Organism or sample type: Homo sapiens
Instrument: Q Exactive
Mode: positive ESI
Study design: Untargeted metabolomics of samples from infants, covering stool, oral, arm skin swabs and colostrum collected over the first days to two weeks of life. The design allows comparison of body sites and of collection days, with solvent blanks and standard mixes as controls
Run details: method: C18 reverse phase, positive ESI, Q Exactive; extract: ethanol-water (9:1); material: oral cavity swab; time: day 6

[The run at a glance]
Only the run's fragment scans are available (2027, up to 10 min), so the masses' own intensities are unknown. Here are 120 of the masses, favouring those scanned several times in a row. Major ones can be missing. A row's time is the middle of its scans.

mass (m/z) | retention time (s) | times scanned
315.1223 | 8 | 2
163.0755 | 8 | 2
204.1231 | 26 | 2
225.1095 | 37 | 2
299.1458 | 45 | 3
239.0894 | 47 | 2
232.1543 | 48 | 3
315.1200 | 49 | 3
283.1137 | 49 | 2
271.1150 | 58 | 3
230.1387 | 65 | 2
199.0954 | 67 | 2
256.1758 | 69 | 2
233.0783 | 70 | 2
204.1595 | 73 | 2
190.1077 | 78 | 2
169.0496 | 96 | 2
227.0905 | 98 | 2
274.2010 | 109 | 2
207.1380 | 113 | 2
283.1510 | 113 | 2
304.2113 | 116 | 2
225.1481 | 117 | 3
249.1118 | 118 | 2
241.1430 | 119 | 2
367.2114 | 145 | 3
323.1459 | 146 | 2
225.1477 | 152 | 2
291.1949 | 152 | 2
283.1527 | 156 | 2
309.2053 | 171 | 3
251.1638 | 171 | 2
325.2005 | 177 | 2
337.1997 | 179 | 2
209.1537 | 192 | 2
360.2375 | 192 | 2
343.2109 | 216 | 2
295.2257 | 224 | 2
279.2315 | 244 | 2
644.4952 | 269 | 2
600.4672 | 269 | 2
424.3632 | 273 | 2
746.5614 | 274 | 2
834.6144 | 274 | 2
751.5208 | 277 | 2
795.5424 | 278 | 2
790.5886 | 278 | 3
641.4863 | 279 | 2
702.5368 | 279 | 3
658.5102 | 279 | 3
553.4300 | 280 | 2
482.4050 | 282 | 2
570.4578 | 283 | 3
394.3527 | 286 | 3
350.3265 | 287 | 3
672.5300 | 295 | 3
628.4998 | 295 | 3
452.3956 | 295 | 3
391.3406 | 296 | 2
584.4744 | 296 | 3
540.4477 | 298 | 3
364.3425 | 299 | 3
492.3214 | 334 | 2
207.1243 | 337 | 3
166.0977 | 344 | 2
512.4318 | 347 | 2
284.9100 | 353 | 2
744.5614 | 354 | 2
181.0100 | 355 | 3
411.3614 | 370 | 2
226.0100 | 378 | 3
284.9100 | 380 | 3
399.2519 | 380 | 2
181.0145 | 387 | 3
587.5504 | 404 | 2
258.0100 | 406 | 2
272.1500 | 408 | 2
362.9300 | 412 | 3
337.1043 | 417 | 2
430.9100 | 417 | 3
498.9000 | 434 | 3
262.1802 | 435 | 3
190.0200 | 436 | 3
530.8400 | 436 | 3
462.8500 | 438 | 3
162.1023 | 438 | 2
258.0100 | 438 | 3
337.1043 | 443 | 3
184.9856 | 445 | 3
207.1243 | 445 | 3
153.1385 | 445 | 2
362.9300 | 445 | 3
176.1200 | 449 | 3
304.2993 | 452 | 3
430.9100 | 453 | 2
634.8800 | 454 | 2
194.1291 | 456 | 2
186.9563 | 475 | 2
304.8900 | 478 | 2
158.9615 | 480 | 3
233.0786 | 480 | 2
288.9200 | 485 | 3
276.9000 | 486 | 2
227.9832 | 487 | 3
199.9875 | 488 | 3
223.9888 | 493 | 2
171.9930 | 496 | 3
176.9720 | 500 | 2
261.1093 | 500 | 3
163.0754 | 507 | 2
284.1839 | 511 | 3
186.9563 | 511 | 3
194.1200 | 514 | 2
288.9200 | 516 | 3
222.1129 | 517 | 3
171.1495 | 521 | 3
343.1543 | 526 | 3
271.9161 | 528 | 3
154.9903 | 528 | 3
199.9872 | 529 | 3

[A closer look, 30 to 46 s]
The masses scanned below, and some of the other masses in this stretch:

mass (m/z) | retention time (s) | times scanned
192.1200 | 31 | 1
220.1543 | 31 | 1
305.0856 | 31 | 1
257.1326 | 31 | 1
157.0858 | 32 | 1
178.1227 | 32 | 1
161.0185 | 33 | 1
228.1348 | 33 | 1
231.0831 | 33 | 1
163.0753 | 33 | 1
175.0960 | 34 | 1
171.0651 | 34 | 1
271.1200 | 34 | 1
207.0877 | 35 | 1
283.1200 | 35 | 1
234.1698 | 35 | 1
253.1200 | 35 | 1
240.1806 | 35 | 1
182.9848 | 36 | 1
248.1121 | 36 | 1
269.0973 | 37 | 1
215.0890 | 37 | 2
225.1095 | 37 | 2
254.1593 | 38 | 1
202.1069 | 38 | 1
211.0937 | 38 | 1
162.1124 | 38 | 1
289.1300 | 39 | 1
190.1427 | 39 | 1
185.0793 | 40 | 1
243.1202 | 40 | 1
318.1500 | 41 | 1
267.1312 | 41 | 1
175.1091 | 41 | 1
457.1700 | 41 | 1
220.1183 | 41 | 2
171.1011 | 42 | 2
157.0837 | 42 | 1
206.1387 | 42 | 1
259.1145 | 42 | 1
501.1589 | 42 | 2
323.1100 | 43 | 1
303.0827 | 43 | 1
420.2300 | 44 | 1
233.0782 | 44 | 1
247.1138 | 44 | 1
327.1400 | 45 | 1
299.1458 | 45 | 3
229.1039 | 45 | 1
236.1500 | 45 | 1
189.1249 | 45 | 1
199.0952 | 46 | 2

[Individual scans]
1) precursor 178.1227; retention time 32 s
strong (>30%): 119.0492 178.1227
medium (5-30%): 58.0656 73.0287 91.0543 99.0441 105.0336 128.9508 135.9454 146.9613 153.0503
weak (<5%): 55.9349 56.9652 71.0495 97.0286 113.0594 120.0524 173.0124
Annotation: [M]+ of C11H16NO; a weak lead is trimethyl(phenacyl)azanium, C[N+](C)(C)CC(=O)c1ccccc1 or something close to it. (p = 0.51).
Structure candidates for C11H16NO [M]+, most likely first: trimethyl(phenacyl)azanium, C[N+](C)(C)CC(=O)c1ccccc1 (0.50) | something else (0.50)
Peak assignments: 178.1227 precursor | 119.0492 C8H7O+ | 105.0336 C7H5O+ | 91.0543 C7H7+ | 71.0495 C4H7O+ | 58.0656 C3H8N+

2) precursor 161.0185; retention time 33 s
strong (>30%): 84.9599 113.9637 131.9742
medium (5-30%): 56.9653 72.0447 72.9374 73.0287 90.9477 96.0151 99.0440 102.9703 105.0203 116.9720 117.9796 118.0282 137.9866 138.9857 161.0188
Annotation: Unknown.

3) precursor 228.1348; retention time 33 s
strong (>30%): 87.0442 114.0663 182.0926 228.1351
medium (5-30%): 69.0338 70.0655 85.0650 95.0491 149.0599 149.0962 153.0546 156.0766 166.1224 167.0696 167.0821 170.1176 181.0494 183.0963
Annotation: Best ion formula, uncertain: C10H18N3O3+. This spectrum alone may not be enough to confirm it. (p = 0.56).
Peak assignments: 228.1351 precursor | 182.0926 C8H12N3O2+ | 170.1176 C9H16NO2+ | 167.0821 C8H11N2O2+ | 167.0696 C9H11O3+ | 156.0766 C6H10N3O2+ | 153.0546 C8H9O3+ | 149.0599 C9H9O2+ | 114.0663 C4H8N3O+ | 95.0491 C6H7O+ | 87.0442 C4H7O2+ | 85.0650 C5H9O+ | 70.0655 C4H8N+ | 69.0338 C4H5O+

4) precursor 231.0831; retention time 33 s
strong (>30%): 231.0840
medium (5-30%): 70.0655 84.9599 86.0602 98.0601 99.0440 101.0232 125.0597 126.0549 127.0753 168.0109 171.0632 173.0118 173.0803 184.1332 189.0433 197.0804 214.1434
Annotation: Precursor loses C2H4O2 to 171.0632.

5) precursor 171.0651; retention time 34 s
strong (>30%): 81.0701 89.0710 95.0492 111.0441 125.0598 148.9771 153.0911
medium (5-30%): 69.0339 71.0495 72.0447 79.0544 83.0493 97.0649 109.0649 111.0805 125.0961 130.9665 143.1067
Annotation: Likely formula C8H10O4 ([M+H]+, ion C8H11O4+). (p = 0.86).
Peak assignments: 125.0598 C7H9O2+ | 111.0441 C6H7O2+ | 109.0649 C7H9O+ | 97.0649 C6H9O+ | 95.0492 C6H7O+ | 83.0493 C5H7O+ | 81.0701 C6H9+ | 79.0544 C6H7+ | 71.0495 C4H7O+ | 69.0339 C4H5O+

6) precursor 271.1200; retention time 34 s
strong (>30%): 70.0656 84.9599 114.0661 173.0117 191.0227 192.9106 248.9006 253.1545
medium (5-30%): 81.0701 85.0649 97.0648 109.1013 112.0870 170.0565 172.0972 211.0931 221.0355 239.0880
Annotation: Low-mass fragments fit 109.1013 C8H13+, 81.0701 C6H9+, 70.0656 C4H8N+. Possible markers: 70.0656 (proline immonium).

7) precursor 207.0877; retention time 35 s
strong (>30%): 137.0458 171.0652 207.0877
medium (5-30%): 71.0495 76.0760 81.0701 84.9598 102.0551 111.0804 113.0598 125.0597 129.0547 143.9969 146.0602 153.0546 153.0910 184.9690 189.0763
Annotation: Likely formula C9H10N4O2 ([M+H]+, ion C9H11N4O2+). (p = 0.94).
Peak assignments: 207.0877 precursor | 189.0763 C9H9N4O+ | 137.0458 C5H5N4O+ | 125.0597 C7H9O2+ | 113.0598 C6H9O2+ | 111.0804 C7H11O+ | 102.0551 C4H8NO2+ | 81.0701 C6H9+ | 71.0495 C4H7O+

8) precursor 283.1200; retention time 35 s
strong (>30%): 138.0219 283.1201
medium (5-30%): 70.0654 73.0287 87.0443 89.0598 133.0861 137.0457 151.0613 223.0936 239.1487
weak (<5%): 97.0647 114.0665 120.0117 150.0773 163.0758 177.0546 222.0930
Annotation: Low-mass fragments fit 89.0598 C4H9O2+, 87.0443 C4H7O2+, 73.0287 C3H5O2+, 70.0654 C4H8N+. Possible markers: 89.0598 (polyethylene glycol unit).

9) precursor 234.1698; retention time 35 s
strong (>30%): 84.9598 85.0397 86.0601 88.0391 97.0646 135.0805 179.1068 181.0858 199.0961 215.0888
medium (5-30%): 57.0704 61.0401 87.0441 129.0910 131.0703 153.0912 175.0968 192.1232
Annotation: Best ion formula, uncertain: C11H24NO4+. This scan alone may not settle the call. (p = 0.84).
Peak assignments: 192.1232 C8H18NO4+ | 175.0968 C8H15O4+ | 153.0912 C9H13O2+ | 135.0805 C9H11O+ | 131.0703 C6H11O3+ | 129.0910 C7H13O2+ | 97.0646 C6H9O+ | 87.0441 C4H7O2+ | 57.0704 C4H9+

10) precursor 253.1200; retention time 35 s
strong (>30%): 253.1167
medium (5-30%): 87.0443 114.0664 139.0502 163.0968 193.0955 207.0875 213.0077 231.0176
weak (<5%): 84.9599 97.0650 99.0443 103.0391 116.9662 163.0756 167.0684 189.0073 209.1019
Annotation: Best ion formula, uncertain: C12H17N2O4+. This scan alone may not settle the call. (p = 0.72).
Peak assignments: 253.1167 precursor | 207.0875 C11H13NO3+• | 163.0756 C10H11O2+ | 139.0502 C6H7N2O2+ | 103.0391 C4H7O3+ | 99.0443 C5H7O2+ | 97.0650 C6H9O+ | 87.0443 C4H7O2+

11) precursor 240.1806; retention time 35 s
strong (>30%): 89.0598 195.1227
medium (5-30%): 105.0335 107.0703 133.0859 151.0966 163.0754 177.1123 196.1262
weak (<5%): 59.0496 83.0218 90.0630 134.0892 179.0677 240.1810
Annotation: [M+NH4]+ of C10H22O5, probably 3,6,9,12-Tetraoxatetradecan-1-ol, CCOCCOCCOCCOCCO. (p = 0.73).
Structure candidates for C10H22O5 [M+NH4]+, most likely first: 3,6,9,12-Tetraoxatetradecan-1-ol, CCOCCOCCOCCOCCO (0.73) | something else (0.27)
Peak assignments: 240.1810 precursor | 195.1227 C8H19O5+ | 177.1123 C8H17O4+ | 151.0966 C6H15O4+ | 107.0703 C4H11O3+ | 89.0598 C4H9O2+

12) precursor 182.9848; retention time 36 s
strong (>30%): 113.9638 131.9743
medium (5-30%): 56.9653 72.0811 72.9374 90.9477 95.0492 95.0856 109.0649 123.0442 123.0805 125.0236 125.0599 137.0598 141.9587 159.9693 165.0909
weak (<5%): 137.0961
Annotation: Reads as iron adduct ion (FeC5H7N2O2+). This scan alone may not settle the call. (p = 0.92)

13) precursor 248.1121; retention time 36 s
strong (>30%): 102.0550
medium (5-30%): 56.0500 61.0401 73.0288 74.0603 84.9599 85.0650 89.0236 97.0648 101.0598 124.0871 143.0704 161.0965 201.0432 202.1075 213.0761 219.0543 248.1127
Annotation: Best ion formula, uncertain: C10H18NO6+. (p = 0.69). Class: Carboxylic acids and derivatives.
Peak assignments: 248.1127 precursor | 213.0761 C10H13O5+ | 202.1075 C9H16NO4+ | 143.0704 C7H11O3+ | 102.0550 C4H8NO2+ | 101.0598 C5H9O2+ | 97.0648 C6H9O+ | 89.0236 C3H5O3+ | 85.0650 C5H9O+ | 74.0603 C3H8NO+ | 73.0288 C3H5O2+ | 56.0500 C3H6N+

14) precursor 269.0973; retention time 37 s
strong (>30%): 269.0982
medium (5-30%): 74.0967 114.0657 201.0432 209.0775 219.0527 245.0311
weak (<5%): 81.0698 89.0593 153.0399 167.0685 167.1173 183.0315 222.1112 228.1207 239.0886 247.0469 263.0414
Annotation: Best ion formula, uncertain: C11H18NaO6+. This scan alone may not settle the call.

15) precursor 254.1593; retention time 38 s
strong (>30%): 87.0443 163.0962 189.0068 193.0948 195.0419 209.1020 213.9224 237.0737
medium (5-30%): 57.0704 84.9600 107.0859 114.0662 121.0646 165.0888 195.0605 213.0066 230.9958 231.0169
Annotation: Best ion formula, uncertain: C10H24NO6+. (p = 0.85).
Peak assignments: 209.1020 C8H17O6+ | 163.0962 C7H15O4+ | 121.0646 C8H9O+ | 107.0859 C8H11+ | 87.0443 C4H7O2+ | 57.0704 C4H9+

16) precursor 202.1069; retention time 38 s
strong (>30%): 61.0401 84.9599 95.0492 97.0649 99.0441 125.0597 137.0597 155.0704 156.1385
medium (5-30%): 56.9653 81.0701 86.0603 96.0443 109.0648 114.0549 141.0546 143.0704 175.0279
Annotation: Best ion formula, uncertain: C9H16NO4+. (p = 0.76).
Peak assignments: 155.0704 C8H11O3+ | 143.0704 C7H11O3+ | 141.0546 C7H9O3+ | 137.0597 C8H9O2+ | 125.0597 C7H9O2+ | 109.0648 C7H9O+ | 99.0441 C5H7O2+ | 97.0649 C6H9O+ | 95.0492 C6H7O+ | 81.0701 C6H9+

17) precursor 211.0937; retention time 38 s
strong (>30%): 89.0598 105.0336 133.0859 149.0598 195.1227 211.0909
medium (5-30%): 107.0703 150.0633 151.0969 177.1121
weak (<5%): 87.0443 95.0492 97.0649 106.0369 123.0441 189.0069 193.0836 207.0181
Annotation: Likely formula C9H16O4 ([M+Na]+, ion C9H16NaO4+). This ion alone may not settle the call. (p = 0.76).
Peak assignments: 151.0969 C6H15O4+ | 133.0859 C6H13O3+ | 107.0703 C4H11O3+ | 105.0336 C7H5O+ | 89.0598 C4H9O2+ | 87.0443 C4H7O2+

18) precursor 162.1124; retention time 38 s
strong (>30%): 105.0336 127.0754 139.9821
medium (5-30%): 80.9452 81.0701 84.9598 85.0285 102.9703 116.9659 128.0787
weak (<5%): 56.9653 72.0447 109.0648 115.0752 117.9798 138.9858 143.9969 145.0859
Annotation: Likely formula C7H12O3 ([M+NH4]+, ion C7H16NO3+). Much of the strong signal is not assigned to this ion.

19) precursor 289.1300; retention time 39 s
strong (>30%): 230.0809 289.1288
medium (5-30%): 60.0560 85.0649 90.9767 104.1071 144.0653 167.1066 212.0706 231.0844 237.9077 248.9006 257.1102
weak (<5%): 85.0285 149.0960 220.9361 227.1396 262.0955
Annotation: Likely formula C14H16N4O3 ([M+H]+, ion C14H17N4O3+). This scan alone may not settle the call. (p = 0.78).
Structure candidates for C14H16N4O3 [M+H]+, most likely first: Piromidic acid, CCn1cc(C(=O)O)c(=O)c2cnc(N3CCCC3)nc21 (0.25) | something else (0.75)
Peak assignments: 289.1288 precursor | 230.0809 C13H12NO3+ | 212.0706 C13H10NO2+ | 167.1066 C10H15O2+ | 149.0960 C10H13O+ | 144.0653 C6H10NO3+ | 85.0649 C5H9O+ | 85.0285 C4H5O2+

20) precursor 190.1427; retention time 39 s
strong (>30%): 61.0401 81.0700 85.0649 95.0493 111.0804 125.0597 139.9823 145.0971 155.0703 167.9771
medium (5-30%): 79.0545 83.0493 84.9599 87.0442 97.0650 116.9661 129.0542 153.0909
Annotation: Likely formula C9H16O3 ([M+NH4]+, ion C9H20NO3+). (p = 0.89).
Peak assignments: 111.0804 C7H11O+ | 97.0650 C6H9O+ | 95.0493 C6H7O+ | 87.0442 C4H7O2+ | 85.0649 C5H9O+ | 83.0493 C5H7O+ | 81.0700 C6H9+ | 79.0545 C6H7+

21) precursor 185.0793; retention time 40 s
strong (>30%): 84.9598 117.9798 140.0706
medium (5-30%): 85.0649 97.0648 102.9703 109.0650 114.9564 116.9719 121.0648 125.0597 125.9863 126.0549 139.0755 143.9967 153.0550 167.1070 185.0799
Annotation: Composition C9H13O4+; not identified further. This scan alone may not settle the call. Much of the strong signal is not assigned to this ion.

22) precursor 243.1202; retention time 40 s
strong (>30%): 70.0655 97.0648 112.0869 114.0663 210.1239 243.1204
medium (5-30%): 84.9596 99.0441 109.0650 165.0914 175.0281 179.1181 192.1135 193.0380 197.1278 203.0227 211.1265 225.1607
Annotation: Low-mass fragments fit 70.0655 C4H8N+. Possible markers: 70.0655 (proline immonium).

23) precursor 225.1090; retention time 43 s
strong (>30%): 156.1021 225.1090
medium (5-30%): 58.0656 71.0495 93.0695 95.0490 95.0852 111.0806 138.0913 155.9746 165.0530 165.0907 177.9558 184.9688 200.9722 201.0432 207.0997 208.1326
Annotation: Best ion formula, uncertain: C10H18NaO4+. This scan alone may not settle the call.

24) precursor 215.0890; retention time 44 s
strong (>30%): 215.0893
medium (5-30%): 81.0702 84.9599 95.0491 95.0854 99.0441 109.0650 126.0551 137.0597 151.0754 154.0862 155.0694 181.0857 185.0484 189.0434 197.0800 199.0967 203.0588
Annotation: Best ion formula, uncertain: C8H16NaO5+. This spectrum alone may not be enough to confirm it.

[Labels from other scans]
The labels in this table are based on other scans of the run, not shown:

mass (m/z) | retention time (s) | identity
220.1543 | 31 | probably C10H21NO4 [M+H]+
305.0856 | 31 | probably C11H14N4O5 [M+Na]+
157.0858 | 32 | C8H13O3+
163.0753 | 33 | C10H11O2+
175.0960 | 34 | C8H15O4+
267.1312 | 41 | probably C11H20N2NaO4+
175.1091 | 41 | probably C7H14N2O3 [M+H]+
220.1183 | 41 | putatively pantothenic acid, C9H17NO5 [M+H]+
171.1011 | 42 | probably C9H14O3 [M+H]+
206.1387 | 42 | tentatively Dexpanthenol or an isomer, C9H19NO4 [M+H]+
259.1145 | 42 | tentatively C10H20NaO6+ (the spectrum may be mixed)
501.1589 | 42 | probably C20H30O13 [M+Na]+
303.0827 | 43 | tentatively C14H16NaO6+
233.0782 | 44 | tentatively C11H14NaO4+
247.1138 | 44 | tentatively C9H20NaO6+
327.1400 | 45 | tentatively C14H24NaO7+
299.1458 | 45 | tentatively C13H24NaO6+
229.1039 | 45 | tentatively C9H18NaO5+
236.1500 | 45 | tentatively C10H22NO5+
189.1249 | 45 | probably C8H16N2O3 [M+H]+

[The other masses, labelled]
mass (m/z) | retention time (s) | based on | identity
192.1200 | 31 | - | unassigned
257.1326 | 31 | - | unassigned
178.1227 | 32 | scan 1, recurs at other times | tentatively trimethyl(phenacyl)azanium or an isomer, C11H16NO [M]+ (perhaps background, or a peak's tail)
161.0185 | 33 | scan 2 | unassigned
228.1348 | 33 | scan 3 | tentatively C10H18N3O3+
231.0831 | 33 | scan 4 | unassigned
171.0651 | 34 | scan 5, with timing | probably C8H10O4 [M+H]+, though it may just be [M+H-2H2O]+ of the molecule that gives 207.0877 (C9H10N4O2)
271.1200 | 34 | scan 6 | unassigned
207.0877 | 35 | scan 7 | probably C9H10N4O2 [M+H]+
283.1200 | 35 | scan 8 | unassigned
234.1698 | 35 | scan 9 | tentatively C11H24NO4+
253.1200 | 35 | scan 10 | tentatively C12H17N2O4+
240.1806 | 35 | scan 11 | likely 3,6,9,12-Tetraoxatetradecan-1-ol, C10H22O5 [M+NH4]+, usually a lab contaminant
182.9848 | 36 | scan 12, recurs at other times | probably an iron adduct ion (perhaps background, or a peak's tail)
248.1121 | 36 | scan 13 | tentatively C10H18NO6+
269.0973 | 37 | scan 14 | tentatively C11H18NaO6+
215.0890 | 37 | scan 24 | tentatively C8H16NaO5+
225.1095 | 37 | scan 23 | tentatively C10H18NaO4+
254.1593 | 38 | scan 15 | tentatively C10H24NO6+
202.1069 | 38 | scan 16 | tentatively C9H16NO4+
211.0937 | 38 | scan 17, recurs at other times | probably C9H16O4 [M+Na]+ (perhaps background, or a peak's tail)
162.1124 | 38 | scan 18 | probably C7H12O3 [M+NH4]+ (the spectrum may be mixed)
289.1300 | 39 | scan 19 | probably C14H16N4O3 [M+H]+
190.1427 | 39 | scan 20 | probably C9H16O3 [M+NH4]+
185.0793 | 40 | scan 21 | probably C9H13O4+ (the spectrum may be mixed)
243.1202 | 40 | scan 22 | unassigned
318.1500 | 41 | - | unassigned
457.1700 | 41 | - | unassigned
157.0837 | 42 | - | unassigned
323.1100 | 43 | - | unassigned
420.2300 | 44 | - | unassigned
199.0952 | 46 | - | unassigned